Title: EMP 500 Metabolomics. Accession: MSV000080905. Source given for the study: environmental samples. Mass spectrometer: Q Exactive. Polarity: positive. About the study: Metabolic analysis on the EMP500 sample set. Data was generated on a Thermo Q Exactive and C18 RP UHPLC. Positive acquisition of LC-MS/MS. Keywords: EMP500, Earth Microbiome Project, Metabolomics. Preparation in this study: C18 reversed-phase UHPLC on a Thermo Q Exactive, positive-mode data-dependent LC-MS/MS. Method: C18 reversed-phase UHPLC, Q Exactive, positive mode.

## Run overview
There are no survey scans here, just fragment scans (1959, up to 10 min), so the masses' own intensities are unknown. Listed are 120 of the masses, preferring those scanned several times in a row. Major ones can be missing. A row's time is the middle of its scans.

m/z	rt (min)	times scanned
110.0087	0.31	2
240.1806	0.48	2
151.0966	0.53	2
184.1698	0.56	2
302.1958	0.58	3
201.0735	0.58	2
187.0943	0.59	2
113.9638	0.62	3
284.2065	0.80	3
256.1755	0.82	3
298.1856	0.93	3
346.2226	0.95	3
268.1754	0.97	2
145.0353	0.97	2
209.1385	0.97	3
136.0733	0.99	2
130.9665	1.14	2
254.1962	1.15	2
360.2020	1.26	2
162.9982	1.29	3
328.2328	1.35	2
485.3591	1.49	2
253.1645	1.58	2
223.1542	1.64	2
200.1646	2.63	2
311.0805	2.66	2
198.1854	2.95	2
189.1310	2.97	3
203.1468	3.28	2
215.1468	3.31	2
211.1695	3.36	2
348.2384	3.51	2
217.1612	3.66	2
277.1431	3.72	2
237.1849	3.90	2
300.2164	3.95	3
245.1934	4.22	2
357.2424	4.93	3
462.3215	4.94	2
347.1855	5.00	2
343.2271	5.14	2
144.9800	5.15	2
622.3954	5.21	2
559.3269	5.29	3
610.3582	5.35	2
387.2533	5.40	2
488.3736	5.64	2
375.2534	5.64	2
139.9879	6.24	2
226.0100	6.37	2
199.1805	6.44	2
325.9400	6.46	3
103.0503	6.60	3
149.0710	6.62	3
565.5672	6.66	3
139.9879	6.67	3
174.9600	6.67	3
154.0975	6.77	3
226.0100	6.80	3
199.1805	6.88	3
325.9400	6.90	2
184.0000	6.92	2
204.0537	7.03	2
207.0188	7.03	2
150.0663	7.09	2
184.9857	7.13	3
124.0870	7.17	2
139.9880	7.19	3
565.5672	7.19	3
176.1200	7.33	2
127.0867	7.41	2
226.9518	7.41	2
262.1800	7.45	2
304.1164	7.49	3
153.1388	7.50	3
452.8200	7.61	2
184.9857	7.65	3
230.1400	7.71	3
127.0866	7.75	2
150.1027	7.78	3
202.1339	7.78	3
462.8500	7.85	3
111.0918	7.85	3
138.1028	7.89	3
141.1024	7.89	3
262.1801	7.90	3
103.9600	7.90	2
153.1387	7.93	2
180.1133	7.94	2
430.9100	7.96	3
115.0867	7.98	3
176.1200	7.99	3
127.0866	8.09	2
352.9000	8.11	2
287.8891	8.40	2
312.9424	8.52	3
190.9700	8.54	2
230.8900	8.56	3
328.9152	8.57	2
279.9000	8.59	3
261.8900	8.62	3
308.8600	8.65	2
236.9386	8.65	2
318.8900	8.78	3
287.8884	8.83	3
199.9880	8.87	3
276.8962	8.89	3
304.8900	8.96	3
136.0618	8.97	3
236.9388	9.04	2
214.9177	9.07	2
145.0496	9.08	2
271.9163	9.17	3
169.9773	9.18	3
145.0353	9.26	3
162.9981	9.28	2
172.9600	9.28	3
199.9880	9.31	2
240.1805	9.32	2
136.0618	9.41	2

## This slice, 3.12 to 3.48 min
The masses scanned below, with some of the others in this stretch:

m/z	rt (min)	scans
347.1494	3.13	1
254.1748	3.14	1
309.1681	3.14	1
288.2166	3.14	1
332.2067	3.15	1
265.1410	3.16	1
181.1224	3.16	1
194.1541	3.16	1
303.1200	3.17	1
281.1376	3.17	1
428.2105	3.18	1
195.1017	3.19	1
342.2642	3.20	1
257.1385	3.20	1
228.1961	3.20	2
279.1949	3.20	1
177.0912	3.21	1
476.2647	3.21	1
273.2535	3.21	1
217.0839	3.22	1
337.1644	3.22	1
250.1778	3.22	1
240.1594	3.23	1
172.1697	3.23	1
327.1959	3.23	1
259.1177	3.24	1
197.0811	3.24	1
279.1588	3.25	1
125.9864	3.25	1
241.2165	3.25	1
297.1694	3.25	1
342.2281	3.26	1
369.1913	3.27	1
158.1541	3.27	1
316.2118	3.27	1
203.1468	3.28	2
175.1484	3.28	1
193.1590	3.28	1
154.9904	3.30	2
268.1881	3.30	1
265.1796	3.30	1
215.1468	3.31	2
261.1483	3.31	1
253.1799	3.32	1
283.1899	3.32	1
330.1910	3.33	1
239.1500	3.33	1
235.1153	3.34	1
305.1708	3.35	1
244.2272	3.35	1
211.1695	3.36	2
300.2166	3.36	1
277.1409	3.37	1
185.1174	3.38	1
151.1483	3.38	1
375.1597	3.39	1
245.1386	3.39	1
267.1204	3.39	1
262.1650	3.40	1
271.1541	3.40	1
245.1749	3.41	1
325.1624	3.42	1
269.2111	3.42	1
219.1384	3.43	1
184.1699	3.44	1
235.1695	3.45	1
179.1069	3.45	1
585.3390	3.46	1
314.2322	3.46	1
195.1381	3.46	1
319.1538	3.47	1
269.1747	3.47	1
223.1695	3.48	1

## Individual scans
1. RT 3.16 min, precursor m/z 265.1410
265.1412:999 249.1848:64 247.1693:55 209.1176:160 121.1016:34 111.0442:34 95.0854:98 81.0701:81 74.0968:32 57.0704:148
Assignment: By mass alone: 121.1016 C9H13+, 111.0442 C6H7O2+, 95.0854 C7H11+, 81.0701 C6H9+, 57.0704 C4H9+.

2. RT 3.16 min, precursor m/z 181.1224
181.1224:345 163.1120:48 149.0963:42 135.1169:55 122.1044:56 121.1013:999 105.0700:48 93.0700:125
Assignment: Composition C11H17O2+; not identified further.

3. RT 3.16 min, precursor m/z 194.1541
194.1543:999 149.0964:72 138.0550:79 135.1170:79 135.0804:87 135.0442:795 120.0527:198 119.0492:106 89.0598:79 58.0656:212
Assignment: Composition C12H20NO+; not identified further.

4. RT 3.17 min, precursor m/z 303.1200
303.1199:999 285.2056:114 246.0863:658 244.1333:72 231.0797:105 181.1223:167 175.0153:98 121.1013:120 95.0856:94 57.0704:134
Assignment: Ion C15H20NaO5+, likely [M+Na]+ of C15H20O5; structure open.

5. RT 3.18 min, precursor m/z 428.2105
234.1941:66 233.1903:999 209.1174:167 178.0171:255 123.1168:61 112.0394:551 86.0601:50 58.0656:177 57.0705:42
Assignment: Formula candidates: C21H34NO6S+, score 0.80. By mass alone: 123.1168 C9H15+, 112.0394 C5H6NO2+, 86.0601 C4H8NO+, 58.0656 C3H8N+.

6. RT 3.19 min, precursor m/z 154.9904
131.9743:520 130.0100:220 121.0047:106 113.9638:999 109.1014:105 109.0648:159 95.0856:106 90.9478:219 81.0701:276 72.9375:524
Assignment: Reads as iron adduct ion (FeC4H7N2O+).

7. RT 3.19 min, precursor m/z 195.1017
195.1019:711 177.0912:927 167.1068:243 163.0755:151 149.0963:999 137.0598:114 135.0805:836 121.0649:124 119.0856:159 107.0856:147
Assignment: Ion C11H15O3+, likely [M+H]+ of C11H14O3; structure open.

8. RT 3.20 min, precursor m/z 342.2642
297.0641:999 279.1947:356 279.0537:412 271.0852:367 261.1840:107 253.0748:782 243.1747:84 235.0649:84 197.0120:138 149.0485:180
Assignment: Ion formula probably C19H36NO4+. Much of the strong signal is not assigned to this ion.

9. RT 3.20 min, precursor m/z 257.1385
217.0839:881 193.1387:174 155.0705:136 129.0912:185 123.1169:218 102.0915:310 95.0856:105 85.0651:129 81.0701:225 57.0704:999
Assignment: Ion formula probably C13H21O5+.
Candidates for C13H20O5 [M+H]+, with the chance of each: 10% CC(=O)C1(C)C(=O)OC(OC(=O)C(C)(C)C)C1C | 7% CC(C)(C)C(=O)OCC1OC(=O)C2CC(O)C12C | 83% none of these

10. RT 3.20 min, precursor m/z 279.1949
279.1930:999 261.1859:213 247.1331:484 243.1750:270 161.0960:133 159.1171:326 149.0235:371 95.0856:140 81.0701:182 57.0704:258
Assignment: Losses from the precursor: 2 H2O to 243.1750. By mass alone: 159.1171 C12H15+, 95.0856 C7H11+, 81.0701 C6H9+, 57.0704 C4H9+.

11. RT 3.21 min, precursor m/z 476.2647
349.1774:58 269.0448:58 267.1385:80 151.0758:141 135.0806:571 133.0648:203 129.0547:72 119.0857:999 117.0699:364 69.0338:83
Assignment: Ion formula probably C26H38NO7+.

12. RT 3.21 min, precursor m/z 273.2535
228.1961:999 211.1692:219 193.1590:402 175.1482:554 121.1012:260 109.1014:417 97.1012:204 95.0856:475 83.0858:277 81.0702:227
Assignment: Formula candidates: C15H33N2O2+, score 0.24. Losses from the precursor: C2H7N to 228.1961. By mass alone: 109.1014 C8H13+, 97.1012 C7H13+, 95.0856 C7H11+, 83.0858 C6H11+.

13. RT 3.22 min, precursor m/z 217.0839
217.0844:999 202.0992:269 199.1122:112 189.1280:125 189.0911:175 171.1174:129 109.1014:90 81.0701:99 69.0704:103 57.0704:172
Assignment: Elutes with scan 7, and the two masses fit one molecule, C11H14O3, as [M+H]+ there and [M+Na]+ here. That would make the ion C11H14NaO3+.

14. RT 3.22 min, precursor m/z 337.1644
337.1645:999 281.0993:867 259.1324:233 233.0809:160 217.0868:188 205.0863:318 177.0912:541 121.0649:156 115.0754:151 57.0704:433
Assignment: Ion C18H25O6+, likely [M+H]+ of C18H24O6; structure open.

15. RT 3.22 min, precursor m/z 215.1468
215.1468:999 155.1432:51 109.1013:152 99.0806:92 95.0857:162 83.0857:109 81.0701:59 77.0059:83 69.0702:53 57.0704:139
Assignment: Ion formula probably C12H23OS+.

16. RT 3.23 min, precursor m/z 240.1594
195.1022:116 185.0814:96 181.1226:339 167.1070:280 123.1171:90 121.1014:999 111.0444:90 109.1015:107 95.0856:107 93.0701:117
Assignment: Ion C13H22NO3+, likely [M+NH4]+ of C13H18O3; structure open.

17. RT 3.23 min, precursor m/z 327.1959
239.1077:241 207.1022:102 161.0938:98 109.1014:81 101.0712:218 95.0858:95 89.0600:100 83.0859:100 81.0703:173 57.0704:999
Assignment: Ion formula probably C21H27O3+.

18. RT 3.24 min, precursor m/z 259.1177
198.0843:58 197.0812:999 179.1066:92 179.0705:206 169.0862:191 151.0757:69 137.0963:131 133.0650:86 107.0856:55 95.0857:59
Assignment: Ion C12H19O6+; neutral C12H18O6, RDBE 4; structure open.

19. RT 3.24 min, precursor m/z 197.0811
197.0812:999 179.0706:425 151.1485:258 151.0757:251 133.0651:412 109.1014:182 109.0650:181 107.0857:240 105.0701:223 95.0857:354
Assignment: Composition C10H13O4+; not identified further.

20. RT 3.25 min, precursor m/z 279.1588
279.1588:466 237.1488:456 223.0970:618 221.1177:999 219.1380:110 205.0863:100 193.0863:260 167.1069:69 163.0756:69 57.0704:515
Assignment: Composition C16H23O4+; not identified further.

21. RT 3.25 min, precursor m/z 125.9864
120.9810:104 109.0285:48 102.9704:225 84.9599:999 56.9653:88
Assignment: Reads as calcium adduct ion (CaC3H4NO2+).

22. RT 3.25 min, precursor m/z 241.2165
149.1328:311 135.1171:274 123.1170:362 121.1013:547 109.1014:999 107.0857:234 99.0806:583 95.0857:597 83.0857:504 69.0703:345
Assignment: Ion C15H29O2+, likely [M+H]+ of C15H28O2; structure open.

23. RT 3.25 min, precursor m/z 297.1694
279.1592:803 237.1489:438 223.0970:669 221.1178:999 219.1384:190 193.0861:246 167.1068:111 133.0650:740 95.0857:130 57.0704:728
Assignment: Composition C16H25O5+; not identified further.

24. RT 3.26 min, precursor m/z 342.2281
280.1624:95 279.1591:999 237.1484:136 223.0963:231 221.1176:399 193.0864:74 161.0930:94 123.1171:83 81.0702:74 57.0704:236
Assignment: Ion C18H32NO5+, likely [M+NH4]+ of C18H28O5; structure open. This scan alone may not settle the call.

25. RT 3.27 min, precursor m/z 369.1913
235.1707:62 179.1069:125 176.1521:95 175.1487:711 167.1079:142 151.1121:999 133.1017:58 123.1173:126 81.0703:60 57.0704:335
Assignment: Ion C19H29O7+, likely [M+H]+ of C19H28O7; structure open.

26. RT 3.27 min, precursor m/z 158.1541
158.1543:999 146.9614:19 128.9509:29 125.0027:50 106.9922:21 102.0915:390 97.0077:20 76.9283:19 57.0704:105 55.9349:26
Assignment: Ion C9H20NO+, likely [M+H]+ of C9H19NO; structure open.
Candidates for C9H19NO [M+H]+, with the chance of each: 6% 3-methyl-N-(2-methylpropyl)butanamide, CC(C)CNC(=O)CC(C)C | 6% N-(2-methylpropyl)pentanamide, CCCCC(=O)NCC(C)C | 5% N,N-dibutylformamide, CCCCN(C=O)CCCC | 83% none of these

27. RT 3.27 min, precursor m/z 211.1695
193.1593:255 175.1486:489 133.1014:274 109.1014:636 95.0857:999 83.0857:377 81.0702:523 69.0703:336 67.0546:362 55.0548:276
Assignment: Composition C13H23O2+; not identified further.

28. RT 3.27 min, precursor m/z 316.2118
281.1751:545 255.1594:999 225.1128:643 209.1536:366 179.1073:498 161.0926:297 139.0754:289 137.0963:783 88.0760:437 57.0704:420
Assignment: Composition C16H30NO5+; not identified further.

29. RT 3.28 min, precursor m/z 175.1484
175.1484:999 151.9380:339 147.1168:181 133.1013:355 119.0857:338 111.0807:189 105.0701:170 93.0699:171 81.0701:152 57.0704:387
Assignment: Ion formula probably C13H19+. May be an in-source fragment.

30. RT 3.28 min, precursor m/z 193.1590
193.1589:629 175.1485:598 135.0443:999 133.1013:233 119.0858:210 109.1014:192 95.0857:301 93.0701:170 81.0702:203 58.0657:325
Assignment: Composition C13H21O+; not identified further. May be an in-source fragment.

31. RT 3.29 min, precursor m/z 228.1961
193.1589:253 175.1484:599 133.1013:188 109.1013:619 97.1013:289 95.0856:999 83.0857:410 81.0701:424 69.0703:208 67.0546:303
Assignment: Composition C13H26NO2+; not identified further.

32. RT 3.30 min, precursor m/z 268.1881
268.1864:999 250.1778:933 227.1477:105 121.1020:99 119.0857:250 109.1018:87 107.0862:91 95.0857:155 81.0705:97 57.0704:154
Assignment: Formula candidates: C13H27NNaO3+, score 0.39. Losses from the precursor: H2O to 250.1778. By mass alone: 57.0704 C4H9+.

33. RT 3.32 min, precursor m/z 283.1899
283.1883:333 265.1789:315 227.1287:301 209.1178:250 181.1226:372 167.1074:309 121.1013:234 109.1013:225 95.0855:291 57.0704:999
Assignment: Ion C16H27O4+, likely [M+H]+ of C16H26O4; structure open.

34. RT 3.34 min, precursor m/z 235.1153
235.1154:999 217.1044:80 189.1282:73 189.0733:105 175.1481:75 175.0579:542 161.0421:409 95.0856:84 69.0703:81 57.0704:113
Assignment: Composition C14H19OS+; not identified further.

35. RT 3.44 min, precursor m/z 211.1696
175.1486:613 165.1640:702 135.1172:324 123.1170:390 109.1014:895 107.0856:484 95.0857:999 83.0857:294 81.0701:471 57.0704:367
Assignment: Composition C13H23O2+; not identified further.

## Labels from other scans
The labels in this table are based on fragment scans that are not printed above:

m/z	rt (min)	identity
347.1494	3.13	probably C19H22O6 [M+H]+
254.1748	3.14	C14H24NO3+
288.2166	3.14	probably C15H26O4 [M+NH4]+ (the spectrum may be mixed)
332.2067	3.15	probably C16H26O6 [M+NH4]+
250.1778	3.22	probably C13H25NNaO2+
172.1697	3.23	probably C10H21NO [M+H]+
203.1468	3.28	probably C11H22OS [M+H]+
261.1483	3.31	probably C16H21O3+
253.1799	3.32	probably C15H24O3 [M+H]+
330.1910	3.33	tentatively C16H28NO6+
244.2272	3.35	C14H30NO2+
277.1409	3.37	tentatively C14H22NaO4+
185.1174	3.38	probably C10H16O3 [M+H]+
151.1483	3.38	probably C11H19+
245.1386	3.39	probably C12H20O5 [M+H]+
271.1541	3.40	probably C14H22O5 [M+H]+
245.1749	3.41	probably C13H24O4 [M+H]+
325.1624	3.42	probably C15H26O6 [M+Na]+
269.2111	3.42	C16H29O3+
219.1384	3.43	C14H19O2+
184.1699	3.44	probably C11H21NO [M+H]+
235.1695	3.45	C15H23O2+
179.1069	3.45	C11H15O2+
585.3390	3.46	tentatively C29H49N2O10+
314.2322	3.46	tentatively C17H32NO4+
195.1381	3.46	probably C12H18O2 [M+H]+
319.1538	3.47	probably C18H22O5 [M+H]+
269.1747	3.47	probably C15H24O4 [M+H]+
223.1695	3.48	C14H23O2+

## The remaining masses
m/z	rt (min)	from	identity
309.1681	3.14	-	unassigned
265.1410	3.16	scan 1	unassigned
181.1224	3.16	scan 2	C11H17O2+
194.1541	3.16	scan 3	probably C12H20NO+
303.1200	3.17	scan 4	probably C15H20O5 [M+Na]+
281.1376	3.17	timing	probably [M+H]+ of the molecule that gives 303.1200 (C15H20O5)
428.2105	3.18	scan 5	unassigned
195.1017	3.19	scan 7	probably C11H14O3 [M+H]+
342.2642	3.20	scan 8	tentatively C19H36NO4+ (the spectrum may be mixed)
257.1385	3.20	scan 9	tentatively C13H21O5+
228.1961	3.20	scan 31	C13H26NO2+
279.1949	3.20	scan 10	unassigned
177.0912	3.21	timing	probably [M+H-H2O]+ of the molecule that gives 195.1017 (C11H14O3)
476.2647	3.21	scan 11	tentatively C26H38NO7+
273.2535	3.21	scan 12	unassigned
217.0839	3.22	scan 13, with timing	probably [M+Na]+ of the molecule that gives 195.1017 (C11H14O3)
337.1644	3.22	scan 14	probably C18H24O6 [M+H]+
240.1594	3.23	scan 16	probably C13H18O3 [M+NH4]+
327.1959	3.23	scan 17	tentatively C21H27O3+
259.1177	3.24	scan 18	C12H19O6+
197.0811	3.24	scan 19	C10H13O4+
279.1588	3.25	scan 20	C16H23O4+
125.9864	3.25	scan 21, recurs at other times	probably a calcium adduct ion (perhaps background, or a peak's tail)
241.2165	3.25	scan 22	probably C15H28O2 [M+H]+
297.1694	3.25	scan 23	C16H25O5+
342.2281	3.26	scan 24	probably C18H28O5 [M+NH4]+
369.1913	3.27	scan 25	probably C19H28O7 [M+H]+
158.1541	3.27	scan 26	probably C9H19NO [M+H]+
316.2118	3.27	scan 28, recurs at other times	C16H30NO5+ (perhaps background, or a peak's tail)
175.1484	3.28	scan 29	tentatively C13H19+
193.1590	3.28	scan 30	C13H21O+
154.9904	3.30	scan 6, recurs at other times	probably an iron adduct ion (perhaps background, or a peak's tail)
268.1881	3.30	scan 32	unassigned
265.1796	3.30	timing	probably [M+H-H2O]+ of the molecule that gives 283.1899 (C16H26O4)
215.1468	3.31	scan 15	tentatively C12H23OS+
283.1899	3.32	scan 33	probably C16H26O4 [M+H]+
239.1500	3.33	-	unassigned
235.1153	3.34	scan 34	C14H19OS+
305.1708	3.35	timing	probably [M+Na]+ of the molecule that gives 283.1899 (C16H26O4)
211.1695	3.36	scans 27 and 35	C13H23O2+
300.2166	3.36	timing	probably [M+NH4]+ of the molecule that gives 283.1899 (C16H26O4)
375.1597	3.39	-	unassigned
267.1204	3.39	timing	probably [M+Na]+ of the molecule that gives 245.1386 (C12H20O5)
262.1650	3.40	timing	probably [M+NH4]+ of the molecule that gives 245.1386 (C12H20O5)

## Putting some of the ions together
- At 3.17 min, 2 masses probably come from one molecule, C15H20O5: 303.1200 [M+Na]+ and 281.1376 [M+H]+.
- At 3.19 min, 3 masses probably come from one molecule, C11H14O3: 195.1017 [M+H]+, 217.0839 [M+Na]+ and 177.0912 [M+H-H2O]+.
- At 3.32 min, 4 masses probably come from one molecule, C16H26O4: 283.1899 [M+H]+, 305.1708 [M+Na]+, 300.2166 [M+NH4]+ and 265.1796 [M+H-H2O]+.
- At 3.39 min, 3 masses probably come from one molecule, C12H20O5: 245.1386 [M+H]+, 267.1204 [M+Na]+ and 262.1650 [M+NH4]+.